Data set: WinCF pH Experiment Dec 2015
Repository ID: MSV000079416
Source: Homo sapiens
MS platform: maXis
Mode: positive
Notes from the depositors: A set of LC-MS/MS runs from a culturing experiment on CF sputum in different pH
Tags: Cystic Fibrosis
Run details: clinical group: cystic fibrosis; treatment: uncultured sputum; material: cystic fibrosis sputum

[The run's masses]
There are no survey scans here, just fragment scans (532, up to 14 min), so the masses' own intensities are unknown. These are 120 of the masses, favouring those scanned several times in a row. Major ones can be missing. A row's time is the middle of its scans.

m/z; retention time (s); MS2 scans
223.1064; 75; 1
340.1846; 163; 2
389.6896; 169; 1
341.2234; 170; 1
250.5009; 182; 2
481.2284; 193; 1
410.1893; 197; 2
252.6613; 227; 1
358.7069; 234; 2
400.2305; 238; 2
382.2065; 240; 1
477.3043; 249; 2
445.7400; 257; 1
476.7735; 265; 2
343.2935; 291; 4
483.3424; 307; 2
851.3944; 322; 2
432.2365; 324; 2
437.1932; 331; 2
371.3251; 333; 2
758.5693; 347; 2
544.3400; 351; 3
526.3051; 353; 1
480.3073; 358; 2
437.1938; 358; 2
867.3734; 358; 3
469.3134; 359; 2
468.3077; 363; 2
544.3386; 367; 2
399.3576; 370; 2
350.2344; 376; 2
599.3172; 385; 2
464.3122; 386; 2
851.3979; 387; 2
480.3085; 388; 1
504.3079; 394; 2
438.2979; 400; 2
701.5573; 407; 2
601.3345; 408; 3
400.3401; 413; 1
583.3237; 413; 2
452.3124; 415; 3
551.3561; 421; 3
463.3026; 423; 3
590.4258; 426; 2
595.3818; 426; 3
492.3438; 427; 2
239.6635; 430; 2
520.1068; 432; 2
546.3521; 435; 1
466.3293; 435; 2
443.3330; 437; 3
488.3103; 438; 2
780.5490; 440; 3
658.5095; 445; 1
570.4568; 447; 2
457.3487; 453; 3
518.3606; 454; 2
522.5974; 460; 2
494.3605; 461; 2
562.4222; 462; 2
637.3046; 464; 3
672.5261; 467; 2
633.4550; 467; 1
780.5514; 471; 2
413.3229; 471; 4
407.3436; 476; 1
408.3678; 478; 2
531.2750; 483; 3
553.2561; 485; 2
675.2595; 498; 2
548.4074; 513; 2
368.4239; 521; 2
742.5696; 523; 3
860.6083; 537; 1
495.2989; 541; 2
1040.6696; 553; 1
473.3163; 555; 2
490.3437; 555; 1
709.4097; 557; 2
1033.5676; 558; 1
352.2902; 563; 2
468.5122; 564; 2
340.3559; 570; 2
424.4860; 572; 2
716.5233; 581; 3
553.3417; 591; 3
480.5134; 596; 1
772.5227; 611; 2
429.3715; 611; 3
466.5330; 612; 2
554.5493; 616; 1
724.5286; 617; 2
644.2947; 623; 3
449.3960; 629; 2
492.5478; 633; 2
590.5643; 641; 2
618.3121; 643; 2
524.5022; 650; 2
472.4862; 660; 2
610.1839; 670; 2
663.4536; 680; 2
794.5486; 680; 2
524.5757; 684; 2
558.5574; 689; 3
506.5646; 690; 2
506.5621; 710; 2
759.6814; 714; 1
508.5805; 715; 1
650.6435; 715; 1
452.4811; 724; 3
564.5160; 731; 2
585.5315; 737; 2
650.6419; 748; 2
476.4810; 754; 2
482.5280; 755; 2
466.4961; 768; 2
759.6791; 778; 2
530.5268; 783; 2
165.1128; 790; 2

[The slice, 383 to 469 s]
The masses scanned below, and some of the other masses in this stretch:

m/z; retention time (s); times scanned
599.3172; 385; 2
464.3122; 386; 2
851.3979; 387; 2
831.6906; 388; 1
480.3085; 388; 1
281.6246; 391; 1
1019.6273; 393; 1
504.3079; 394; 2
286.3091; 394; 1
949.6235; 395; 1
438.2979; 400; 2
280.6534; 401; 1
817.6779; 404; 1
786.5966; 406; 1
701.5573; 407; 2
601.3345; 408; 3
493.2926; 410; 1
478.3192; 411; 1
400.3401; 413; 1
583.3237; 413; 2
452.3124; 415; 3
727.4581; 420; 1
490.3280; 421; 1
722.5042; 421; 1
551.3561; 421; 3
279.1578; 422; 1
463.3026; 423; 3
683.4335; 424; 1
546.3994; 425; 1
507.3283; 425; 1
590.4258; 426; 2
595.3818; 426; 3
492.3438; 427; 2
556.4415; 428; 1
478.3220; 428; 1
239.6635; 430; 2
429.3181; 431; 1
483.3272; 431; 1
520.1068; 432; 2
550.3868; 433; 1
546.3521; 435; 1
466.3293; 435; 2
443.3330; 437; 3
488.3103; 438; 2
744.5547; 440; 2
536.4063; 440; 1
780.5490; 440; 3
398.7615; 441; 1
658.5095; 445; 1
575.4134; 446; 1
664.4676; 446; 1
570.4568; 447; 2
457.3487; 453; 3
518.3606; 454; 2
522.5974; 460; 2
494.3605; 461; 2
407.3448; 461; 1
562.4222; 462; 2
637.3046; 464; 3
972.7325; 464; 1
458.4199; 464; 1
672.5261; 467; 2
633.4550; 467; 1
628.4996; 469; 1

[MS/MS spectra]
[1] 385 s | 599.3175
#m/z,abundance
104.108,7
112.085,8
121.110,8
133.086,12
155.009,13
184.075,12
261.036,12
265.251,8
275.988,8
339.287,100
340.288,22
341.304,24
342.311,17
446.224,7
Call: Likely the lipid LPI 18:1 (C27H51O12P, [M+H]+). Confidence 0.75.
Annotated peaks:
- 341.304: C21H41O3+
- 339.287: C21H39O3+
- 265.251: C18H33O+
- 261.036: C6H14O9P+
- 155.009: C3H8O5P+
- 133.086: C6H13O3+

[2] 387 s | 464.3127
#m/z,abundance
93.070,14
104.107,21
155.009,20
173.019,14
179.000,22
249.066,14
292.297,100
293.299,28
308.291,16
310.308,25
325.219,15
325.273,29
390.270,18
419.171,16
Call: Fragments with one fitting formula: 104.107 C5H14NO+, 93.070 C7H9+.

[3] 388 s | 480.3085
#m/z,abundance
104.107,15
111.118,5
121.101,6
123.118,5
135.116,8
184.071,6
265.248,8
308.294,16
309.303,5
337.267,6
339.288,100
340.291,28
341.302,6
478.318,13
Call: The ion is C23H47NO7P+. Confidence 1.00. Class: Glycerophospholipids.
Annotated peaks:
- 341.302: C21H41O3+ (C2H6NO4P lost)
- 339.288: C21H39O3+ (C2H8NO4P lost)
- 308.294: C20H38NO+ (C3H9O6P lost)
- 135.116: C10H15+
- 121.101: C9H13+
- 104.107: C5H14NO+

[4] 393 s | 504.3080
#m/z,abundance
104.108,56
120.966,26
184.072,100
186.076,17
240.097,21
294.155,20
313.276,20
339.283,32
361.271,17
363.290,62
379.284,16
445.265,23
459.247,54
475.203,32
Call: Precursor ion composition C25H47NO7P+; no structure assigned.
Annotated peaks:
- 459.247: C23H40O7P+ (C2H7N lost)
- 379.284: C23H39O4+ (C2H8NO3P lost)
- 363.290: C23H39O3+ (C2H8NO4P lost)
- 361.271: C23H37O3+
- 313.276: C22H35N+•
- 240.097: C8H19NO5P+

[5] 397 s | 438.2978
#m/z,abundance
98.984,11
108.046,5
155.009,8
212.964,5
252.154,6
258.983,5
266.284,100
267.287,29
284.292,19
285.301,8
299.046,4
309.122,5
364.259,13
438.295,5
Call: C21H45NO6P+; most likely C21H44NO6P as [M+H]+. No structure assigned. Confidence 0.90. Class: Glycerophospholipids.
Annotated peaks:
- 438.295: C21H45NO6P+ (precursor)
- 364.259: C18H39NO4P+ (C3H6O2 lost)
- 284.292: C18H38NO+ (C3H7O5P lost)
- 266.284: C18H36N+ (C3H9O6P lost)
- 155.009: C3H8O5P+
- 98.984: H4O4P+

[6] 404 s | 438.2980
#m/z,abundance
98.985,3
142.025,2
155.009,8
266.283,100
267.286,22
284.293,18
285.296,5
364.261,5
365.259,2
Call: Level 3: C21H44NO6P | [M+H]+ | LPE O-16:1 or isomer. Double-bond position and branching are not determined. Class: ether lysophosphatidylethanolamine.
Annotated peaks:
- 364.261: C18H39NO4P+ (C3H6O2 lost)
- 284.293: C18H38NO+ (C3H7O5P lost)
- 266.283: C18H36N+ (C3H9O6P lost)
- 155.009: C3H8O5P+
- 98.985: H4O4P+

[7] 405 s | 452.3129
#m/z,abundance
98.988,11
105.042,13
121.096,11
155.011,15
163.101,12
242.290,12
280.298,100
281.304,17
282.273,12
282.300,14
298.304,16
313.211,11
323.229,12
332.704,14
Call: Ion formula probably C22H47NO6P+. A better scan would help confirm this.

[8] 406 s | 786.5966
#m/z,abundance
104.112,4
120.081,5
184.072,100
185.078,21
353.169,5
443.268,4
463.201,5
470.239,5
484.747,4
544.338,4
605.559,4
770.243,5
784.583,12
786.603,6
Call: Lipid: PC 36:2 (C44H84NO8P, [M+H]+).
Annotated peaks:
- 786.603: C44H85NO8P+ (precursor)
- 544.338: C28H51NO7P+
- 353.169: C15H30O7P+
- 120.081: C8H10N+

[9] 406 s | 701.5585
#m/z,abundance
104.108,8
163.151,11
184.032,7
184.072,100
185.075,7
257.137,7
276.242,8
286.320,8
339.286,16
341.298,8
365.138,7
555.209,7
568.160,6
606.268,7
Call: sphingomyelin; SM 34:2;O2; C39H77N2O6P; [M+H]+.
Annotated peaks:
- 339.286: C21H39O3+
- 104.108: C5H14NO+

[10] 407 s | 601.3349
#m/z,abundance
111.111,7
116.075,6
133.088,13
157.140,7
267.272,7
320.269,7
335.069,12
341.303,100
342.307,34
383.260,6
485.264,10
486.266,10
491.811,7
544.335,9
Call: Tentatively the lipid LPI 18:0 (C27H53O12P, [M+H]+). A better scan would help confirm this. Confidence 0.52.
Annotated peaks:
- 485.264: C25H42O7P+
- 383.260: C18H39O8+
- 341.303: C21H41O3+

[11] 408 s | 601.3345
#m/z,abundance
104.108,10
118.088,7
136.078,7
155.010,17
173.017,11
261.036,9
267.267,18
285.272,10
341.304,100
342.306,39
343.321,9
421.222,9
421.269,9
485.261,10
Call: Likely the lipid LPI 18:0 (C27H53O12P, [M+H]+). Confidence 0.75.
Annotated peaks:
- 421.269: C21H42O6P+ (C6H12O6 lost)
- 343.321: C21H43O3+
- 341.304: C21H41O3+
- 267.267: C18H35O+
- 261.036: C6H14O9P+
- 155.010: C3H8O5P+

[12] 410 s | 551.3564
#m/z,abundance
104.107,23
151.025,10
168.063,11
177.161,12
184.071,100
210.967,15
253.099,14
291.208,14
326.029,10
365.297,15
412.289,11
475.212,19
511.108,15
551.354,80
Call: Fragments with one fitting formula: 104.107 C5H14NO+.

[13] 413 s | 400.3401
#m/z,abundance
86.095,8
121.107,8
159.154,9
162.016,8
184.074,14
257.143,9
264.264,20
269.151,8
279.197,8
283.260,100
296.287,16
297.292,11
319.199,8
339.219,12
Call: The ion is C23H46NO4+. Confidence 0.97.
Annotated peaks:
- 283.260: C18H35O2+ (C5H11NO2 lost)
- 86.095: C5H12N+

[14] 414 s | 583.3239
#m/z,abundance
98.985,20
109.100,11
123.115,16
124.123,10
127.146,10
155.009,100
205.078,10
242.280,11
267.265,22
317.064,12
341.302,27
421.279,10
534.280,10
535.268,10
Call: Fragments with one fitting formula: 109.100 C8H13+.

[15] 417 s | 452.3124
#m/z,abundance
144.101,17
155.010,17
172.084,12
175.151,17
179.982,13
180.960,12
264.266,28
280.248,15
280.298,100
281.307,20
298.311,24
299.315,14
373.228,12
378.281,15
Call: Ion formula probably C22H47NO6P+. A better scan would help confirm this. Confidence 0.85.
Annotated peaks:
- 298.311: C19H40NO+ (C3H7O5P lost)
- 280.298: C19H38N+ (C3H9O6P lost)
- 155.010: C3H8O5P+
- 144.101: C7H14NO2+

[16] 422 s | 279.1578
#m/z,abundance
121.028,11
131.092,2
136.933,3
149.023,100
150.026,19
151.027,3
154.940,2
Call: C16H23O4+; most likely C16H22O4 as [M+H]+. No structure assigned. Confidence 0.92. Class: Benzene and substituted derivatives.
Annotated peaks:
- 149.023: C8H5O3+ (C8H18O lost)
- 121.028: C7H5O2+ (C9H18O2 lost)
Structure candidates for C16H22O4 [M+H]+, most likely first:
- Butyl isobutyl phthalate, CCCCOC(=O)c1ccccc1C(=O)OCC(C)C 0.14
- Octyl hydrogen phthalate, CCCCCCCCOC(=O)c1ccccc1C(=O)O 0.12
- Dibutyl phthalate, CCCCOC(=O)c1ccccc1C(=O)OCCCC 0.07
- something else 0.67

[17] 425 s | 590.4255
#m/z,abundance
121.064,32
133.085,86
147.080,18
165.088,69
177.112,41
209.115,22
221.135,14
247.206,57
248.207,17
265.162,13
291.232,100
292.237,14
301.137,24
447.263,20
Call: The ion is C31H60NO9+. Confidence 1.00. Class: Benzene and substituted derivatives.
Annotated peaks:
- 291.232: C19H31O2+
- 265.162: C12H25O6+
- 247.206: C17H27O+
- 147.080: C10H11O+
- 121.064: C8H9O+

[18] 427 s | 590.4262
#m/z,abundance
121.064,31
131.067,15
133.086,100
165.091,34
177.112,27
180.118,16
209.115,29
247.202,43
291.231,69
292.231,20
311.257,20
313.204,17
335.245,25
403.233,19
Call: Tentatively CCCCCCCCCc1ccc(OCCOCCOCCOCCOCCOCCOCCOCCO)cc1 (C31H56O9, [M+NH4]+). A better scan would help confirm this. Confidence 0.64.
Annotated peaks:
- 403.233: C20H35O8+ (C11H25NO lost)
- 313.204: C20H27NO2+•
- 311.257: C19H35O3+
- 291.231: C19H31O2+
- 209.115: C12H17O3+
- 165.091: C10H13O2+
- 121.064: C8H9O+
Structure candidates for C31H56O9 [M+NH4]+, most likely first:
- CCCCCCCCCc1ccc(OCCOCCOCCOCCOCCOCCOCCOCCO)cc1 0.64
- something else 0.36

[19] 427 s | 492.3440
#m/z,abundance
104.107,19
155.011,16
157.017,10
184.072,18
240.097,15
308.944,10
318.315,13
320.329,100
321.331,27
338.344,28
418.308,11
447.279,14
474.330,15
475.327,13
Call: Ion formula probably C25H51NO6P+. Confidence 0.58.
Annotated peaks:
- 474.330: C25H49NO5P+ (H2O lost)
- 418.308: C22H45NO4P+ (C3H6O2 lost)
- 320.329: C22H42N+ (C3H9O6P lost)
- 318.315: C22H40N+
- 104.107: C5H14NO+

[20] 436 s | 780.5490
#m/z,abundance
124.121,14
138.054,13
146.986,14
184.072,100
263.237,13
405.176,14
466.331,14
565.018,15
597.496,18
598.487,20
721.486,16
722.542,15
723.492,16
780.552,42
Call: Likely the lipid PC 36:5 (C44H78NO8P, [M+H]+). Confidence 0.75.
Annotated peaks:
- 780.552: C44H79NO8P+ (precursor)
- 723.492: C41H72O8P+ (C3H7N lost)
- 722.542: C42H77NO6P+ (C2H2O2 lost)
- 597.496: C36H70O4P+ (C8H9NO4 lost)
- 263.237: C18H31O+
- 138.054: C7H8NO2+

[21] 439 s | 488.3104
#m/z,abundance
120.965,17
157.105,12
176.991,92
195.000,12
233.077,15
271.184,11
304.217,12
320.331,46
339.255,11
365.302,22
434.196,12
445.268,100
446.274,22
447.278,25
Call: Tentatively the lipid LPE O-18:1 (C23H48NO6P, [M+Na]+). Confidence 0.58.
Annotated peaks:
- 445.268: C21H43NaO6P+ (C2H5N lost)
- 365.302: C21H42NaO3+ (C2H6NO3P lost)
- 320.331: C22H42N+
- 176.991: C3H7NaO5P+

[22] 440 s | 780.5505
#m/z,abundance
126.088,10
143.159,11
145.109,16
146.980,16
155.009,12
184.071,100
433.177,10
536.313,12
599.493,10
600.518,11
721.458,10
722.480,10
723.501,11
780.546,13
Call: C44H79NO8P+; most likely C44H78NO8P as [M+H]+. No structure assigned. Confidence 0.75. Class: Glycerophospholipids.
Annotated peaks:
- 780.546: C44H79NO8P+ (precursor)
- 722.480: C41H71O8P+•
- 536.313: C29H47NO6P+
- 155.009: C3H8O5P+

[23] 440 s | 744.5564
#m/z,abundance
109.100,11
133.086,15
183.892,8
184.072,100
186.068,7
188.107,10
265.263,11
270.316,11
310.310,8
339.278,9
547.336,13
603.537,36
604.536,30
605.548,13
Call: Ion formula probably C40H79N3O7P+. A better scan would help confirm this. Confidence 0.58.
Annotated peaks:
- 547.336: C26H50N3O7P+•
- 310.310: C20H40NO+
- 270.316: C18H40N+
- 265.263: C17H33N2+
- 188.107: C12H14NO+
- 109.100: C8H13+

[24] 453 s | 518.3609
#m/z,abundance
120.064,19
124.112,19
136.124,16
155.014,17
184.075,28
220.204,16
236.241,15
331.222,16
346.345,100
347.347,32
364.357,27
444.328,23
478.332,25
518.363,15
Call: Fragments with one fitting formula: 124.112 C8H14N+, 120.064 C4H10NO3+.

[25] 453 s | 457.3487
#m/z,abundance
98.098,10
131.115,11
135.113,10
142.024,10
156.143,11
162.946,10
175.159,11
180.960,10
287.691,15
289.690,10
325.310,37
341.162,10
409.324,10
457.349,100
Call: Losses from the precursor: C5H8O4 to 325.310.

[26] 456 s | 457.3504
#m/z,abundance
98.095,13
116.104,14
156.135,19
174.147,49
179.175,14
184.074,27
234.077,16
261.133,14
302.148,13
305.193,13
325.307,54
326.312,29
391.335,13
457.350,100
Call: Fragments with one fitting formula: 98.095 C6H12N+.

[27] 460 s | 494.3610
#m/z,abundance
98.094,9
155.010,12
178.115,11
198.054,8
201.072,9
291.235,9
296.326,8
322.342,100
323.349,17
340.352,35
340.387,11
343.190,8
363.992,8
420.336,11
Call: Ion formula probably C25H53NO6P+. A better scan would help confirm this.

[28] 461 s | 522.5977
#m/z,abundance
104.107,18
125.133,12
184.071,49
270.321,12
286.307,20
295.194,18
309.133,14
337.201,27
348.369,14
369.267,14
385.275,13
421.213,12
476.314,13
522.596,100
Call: Fragments with one fitting formula: 125.133 C9H17+, 104.107 C5H14NO+.

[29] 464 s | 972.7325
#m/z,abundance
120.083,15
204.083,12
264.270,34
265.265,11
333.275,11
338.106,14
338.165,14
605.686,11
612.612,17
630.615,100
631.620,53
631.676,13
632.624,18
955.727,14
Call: Likely the lipid Hex2Cer 42:2;O2 (C54H101NO13, [M+H]+). Confidence 0.85.
Annotated peaks:
- 955.727: C54H101NO12+•
- 631.676: C44H87O+
- 630.615: C42H80NO2+
- 338.165: C25H22O+•
- 338.106: C12H20NO10+

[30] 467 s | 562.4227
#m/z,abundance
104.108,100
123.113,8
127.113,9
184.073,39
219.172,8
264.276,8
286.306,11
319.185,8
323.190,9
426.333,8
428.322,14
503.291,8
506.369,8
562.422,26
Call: Ion formula probably C30H61NO6P+. A better scan would help confirm this. Confidence 0.83.
Annotated peaks:
- 562.422: C30H61NO6P+ (precursor)
- 104.108: C5H14NO+

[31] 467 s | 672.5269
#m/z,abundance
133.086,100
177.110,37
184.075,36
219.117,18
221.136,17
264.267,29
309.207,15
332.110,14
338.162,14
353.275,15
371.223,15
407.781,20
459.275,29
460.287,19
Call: Fragments with one fitting formula: 133.086 C6H13O3+.

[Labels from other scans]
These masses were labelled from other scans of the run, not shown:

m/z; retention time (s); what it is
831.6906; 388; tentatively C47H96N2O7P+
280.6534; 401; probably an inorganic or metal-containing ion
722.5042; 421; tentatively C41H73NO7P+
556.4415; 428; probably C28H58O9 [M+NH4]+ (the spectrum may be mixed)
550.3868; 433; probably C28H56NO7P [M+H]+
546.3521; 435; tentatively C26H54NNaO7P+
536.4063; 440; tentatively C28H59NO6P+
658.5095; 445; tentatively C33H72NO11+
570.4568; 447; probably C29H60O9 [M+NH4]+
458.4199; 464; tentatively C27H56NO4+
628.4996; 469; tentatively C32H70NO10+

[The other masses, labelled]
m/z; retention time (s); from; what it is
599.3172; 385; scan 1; likely LPI 18:1, C27H51O12P [M+H]+
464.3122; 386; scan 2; unknown
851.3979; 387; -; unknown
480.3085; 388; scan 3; C23H47NO7P+
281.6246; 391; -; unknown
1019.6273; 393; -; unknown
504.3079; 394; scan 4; C25H47NO7P+
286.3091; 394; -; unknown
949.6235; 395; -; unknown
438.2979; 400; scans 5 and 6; tentatively LPE O-16:1 or an isomer, C21H44NO6P [M+H]+
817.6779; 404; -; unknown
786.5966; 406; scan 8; PC 36:2, C44H84NO8P [M+H]+
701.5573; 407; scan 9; SM 34:2;O2, C39H77N2O6P [M+H]+
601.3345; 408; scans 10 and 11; likely LPI 18:0, C27H53O12P [M+H]+
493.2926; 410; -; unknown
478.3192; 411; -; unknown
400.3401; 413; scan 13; C23H46NO4+
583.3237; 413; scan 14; unknown
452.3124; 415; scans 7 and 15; tentatively C22H47NO6P+
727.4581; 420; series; likely an ethoxylated polymer, one of a series 44.026 Da apart in neutral mass
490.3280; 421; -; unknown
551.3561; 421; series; likely an ethoxylated polymer, one of a series 44.026 Da apart in neutral mass
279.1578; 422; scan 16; probably C16H22O4 [M+H]+
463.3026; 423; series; likely an ethoxylated polymer, one of a series 44.026 Da apart in neutral mass
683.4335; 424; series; likely an ethoxylated polymer, one of a series 44.026 Da apart in neutral mass
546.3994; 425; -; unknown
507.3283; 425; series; likely an ethoxylated polymer, one of a series 44.026 Da apart in neutral mass
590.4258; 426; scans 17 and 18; tentatively CCCCCCCCCc1ccc(OCCOCCOCCOCCOCCOCCOCCOCCO)cc1, C31H56O9 [M+NH4]+, usually a lab contaminant
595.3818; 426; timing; probably [M+Na]+ of the molecule that gives 590.4258 (tentatively CCCCCCCCCc1ccc(OCCOCCOCCOCCOCCOCCOCCOCCO)cc1), usually a lab contaminant
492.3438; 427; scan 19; tentatively C25H51NO6P+
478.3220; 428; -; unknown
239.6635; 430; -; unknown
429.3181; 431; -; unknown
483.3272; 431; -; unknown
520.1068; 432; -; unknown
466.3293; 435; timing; probably [M+H]+ of the molecule that gives 488.3103 (tentatively LPE O-18:1)
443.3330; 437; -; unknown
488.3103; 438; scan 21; tentatively LPE O-18:1, C23H48NO6P [M+Na]+
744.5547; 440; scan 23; tentatively C40H79N3O7P+
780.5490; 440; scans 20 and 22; likely PC 36:5, C44H78NO8P [M+H]+
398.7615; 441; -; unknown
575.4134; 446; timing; probably [M+Na]+ of the molecule that gives 570.4568 (C29H60O9)
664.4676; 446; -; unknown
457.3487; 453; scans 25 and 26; unknown
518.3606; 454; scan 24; unknown
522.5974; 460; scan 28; unknown
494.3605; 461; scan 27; tentatively C25H53NO6P+
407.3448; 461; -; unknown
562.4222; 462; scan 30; tentatively C30H61NO6P+
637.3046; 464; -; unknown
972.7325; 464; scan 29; likely Hex2Cer 42:2;O2, C54H101NO13 [M+H]+
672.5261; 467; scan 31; unknown
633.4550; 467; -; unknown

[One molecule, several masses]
- At 426 s, 2 masses probably come from one molecule, tentatively CCCCCCCCCc1ccc(OCCOCCOCCOCCOCCOCCOCCOCCO)cc1 (C31H56O9), usually a lab contaminant: 590.4258 [M+NH4]+ and 595.3818 [M+Na]+.
- At 438 s, 2 masses probably come from one molecule, tentatively LPE O-18:1 (C23H48NO6P): 488.3103 [M+Na]+ and 466.3293 [M+H]+.
- At 447 s, 2 masses probably come from one molecule, C29H60O9: 570.4568 [M+NH4]+ and 575.4134 [M+Na]+.